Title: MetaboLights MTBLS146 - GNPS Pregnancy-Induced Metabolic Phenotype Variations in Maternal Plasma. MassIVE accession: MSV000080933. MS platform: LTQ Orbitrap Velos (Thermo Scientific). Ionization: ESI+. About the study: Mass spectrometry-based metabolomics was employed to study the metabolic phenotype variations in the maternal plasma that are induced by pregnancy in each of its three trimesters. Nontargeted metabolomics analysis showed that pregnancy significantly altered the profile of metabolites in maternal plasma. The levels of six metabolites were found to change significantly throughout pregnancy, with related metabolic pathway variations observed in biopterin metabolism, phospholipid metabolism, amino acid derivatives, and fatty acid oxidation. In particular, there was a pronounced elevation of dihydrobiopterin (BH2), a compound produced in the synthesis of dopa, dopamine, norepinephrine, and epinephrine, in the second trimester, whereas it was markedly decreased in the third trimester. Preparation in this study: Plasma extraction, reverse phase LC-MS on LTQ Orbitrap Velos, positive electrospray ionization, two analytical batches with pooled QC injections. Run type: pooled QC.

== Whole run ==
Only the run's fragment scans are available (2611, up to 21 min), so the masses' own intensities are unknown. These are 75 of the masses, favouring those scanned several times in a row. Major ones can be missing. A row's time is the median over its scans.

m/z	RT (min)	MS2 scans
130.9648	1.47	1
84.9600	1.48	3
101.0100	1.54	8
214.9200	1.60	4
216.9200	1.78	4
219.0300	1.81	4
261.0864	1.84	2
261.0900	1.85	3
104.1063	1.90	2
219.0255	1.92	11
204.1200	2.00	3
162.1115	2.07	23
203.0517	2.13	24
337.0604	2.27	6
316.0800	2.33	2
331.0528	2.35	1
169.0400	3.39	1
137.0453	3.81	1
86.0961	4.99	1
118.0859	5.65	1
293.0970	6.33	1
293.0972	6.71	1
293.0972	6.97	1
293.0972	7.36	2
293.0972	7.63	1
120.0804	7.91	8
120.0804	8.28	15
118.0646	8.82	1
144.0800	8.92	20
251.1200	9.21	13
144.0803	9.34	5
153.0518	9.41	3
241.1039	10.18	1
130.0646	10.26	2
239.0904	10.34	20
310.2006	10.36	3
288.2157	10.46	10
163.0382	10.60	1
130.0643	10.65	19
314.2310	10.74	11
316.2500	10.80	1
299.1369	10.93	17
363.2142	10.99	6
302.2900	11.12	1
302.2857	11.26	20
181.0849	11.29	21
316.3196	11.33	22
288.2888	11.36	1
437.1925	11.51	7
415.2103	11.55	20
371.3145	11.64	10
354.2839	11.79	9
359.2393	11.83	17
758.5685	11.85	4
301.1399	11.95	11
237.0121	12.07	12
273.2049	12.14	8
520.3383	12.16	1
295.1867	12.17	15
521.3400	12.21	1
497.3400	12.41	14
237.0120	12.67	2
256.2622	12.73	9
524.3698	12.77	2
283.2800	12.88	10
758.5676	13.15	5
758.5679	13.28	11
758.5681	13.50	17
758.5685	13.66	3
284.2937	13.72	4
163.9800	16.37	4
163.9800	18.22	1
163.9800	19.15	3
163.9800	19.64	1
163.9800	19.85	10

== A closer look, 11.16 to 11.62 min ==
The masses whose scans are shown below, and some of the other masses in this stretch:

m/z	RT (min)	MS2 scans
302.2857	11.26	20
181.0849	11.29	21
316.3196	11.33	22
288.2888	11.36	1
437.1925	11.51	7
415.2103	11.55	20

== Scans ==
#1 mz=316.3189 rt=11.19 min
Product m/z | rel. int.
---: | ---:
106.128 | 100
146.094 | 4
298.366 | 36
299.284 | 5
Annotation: Ion formula probably C19H42NO2+. This scan alone may not settle the call. Some main peaks are unassigned, so the spectrum may be mixed.

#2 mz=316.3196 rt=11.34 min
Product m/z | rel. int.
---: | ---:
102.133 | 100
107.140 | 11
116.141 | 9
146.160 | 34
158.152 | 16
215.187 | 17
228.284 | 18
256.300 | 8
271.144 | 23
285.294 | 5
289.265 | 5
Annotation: Ion formula probably C19H42NO2+. This scan alone may not settle the call. Some main peaks are unassigned, so the spectrum may be mixed.

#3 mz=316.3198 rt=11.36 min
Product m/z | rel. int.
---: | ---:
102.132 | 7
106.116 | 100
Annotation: Ion formula probably C19H42NO2+. This scan alone may not settle the call. Some main peaks are unassigned, so the spectrum may be mixed.

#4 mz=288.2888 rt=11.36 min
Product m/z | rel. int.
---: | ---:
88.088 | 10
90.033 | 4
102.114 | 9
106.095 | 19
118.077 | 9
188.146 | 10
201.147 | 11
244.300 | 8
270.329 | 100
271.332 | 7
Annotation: Ion formula probably C17H38NO2+. This scan alone may not settle the call. Some main peaks are unassigned, so the spectrum may be mixed.

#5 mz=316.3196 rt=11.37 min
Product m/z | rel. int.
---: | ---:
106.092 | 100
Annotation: Ion formula probably C19H42NO2+. This scan alone may not settle the call. Some main peaks are unassigned, so the spectrum may be mixed.

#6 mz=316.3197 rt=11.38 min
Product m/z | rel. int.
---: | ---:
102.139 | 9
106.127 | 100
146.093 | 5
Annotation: Ion formula probably C19H42NO2+. This scan alone may not settle the call. Some main peaks are unassigned, so the spectrum may be mixed.

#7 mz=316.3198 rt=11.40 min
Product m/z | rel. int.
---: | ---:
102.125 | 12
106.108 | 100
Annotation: Ion formula probably C19H42NO2+. This scan alone may not settle the call. Some main peaks are unassigned, so the spectrum may be mixed.

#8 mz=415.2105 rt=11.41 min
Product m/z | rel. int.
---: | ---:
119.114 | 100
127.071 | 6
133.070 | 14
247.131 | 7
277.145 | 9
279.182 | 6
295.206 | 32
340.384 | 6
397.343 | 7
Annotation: Ion formula probably C24H31O6+. This scan alone may not settle the call. Some main peaks are unassigned, so the spectrum may be mixed.

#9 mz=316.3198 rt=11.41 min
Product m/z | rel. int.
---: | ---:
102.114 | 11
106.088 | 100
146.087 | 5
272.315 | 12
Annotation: Ion formula probably C19H42NO2+. This scan alone may not settle the call. Some main peaks are unassigned, so the spectrum may be mixed.

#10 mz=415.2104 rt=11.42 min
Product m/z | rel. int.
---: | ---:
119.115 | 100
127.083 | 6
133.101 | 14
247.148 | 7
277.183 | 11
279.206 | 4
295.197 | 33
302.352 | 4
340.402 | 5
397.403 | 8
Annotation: Ion formula probably C24H31O6+. This scan alone may not settle the call. Some main peaks are unassigned, so the spectrum may be mixed.

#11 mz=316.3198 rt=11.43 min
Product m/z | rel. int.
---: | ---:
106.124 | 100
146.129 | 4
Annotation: Ion formula probably C19H42NO2+. This scan alone may not settle the call. Some main peaks are unassigned, so the spectrum may be mixed.

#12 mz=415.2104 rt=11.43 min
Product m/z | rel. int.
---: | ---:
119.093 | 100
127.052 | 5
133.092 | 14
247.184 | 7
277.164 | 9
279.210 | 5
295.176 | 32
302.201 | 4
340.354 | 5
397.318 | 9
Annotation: Ion formula probably C22H32NaO6+. This scan alone may not settle the call.

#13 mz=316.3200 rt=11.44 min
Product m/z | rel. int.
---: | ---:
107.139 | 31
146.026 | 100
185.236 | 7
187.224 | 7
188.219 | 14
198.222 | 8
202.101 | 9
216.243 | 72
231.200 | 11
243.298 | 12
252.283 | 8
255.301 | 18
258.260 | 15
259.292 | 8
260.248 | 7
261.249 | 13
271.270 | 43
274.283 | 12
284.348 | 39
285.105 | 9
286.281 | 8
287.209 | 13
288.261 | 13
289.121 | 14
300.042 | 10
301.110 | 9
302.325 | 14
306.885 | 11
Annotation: Ion formula probably C19H42NO2+. This scan alone may not settle the call. Some main peaks are unassigned, so the spectrum may be mixed.

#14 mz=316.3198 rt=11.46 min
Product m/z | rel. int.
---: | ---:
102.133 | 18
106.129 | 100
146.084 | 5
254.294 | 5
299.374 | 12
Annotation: Ion formula probably C19H42NO2+. This scan alone may not settle the call. Some main peaks are unassigned, so the spectrum may be mixed.

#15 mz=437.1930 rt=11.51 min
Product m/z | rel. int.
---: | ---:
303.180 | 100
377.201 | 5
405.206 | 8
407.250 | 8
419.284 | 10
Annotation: Ion formula probably C24H30NaO6+. This ion alone may not settle the call.

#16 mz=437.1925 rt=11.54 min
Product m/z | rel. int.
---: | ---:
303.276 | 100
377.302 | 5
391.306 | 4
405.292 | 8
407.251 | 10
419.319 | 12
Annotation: Ion formula probably C24H30NaO6+. This ion alone may not settle the call. Some main peaks are unassigned, so the spectrum may be mixed.

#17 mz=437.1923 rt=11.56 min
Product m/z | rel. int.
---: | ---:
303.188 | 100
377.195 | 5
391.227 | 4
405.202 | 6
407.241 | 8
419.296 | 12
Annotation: Ion formula probably C24H30NaO6+. This ion alone may not settle the call. Some main peaks are unassigned, so the spectrum may be mixed.

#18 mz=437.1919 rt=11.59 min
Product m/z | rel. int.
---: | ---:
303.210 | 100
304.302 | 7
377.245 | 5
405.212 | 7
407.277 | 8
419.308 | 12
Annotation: Ion formula probably C24H30NaO6+. This ion alone may not settle the call.

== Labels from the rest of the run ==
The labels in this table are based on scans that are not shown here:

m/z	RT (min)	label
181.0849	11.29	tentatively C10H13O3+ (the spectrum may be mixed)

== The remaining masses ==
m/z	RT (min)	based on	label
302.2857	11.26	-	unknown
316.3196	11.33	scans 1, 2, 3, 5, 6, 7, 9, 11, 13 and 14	tentatively C19H42NO2+ (the spectrum may be mixed)
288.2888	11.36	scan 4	tentatively C17H38NO2+ (the spectrum may be mixed)
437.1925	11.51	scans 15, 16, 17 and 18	tentatively C24H30NaO6+
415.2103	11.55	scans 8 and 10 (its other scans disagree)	tentatively C24H31O6+ (the spectrum may be mixed)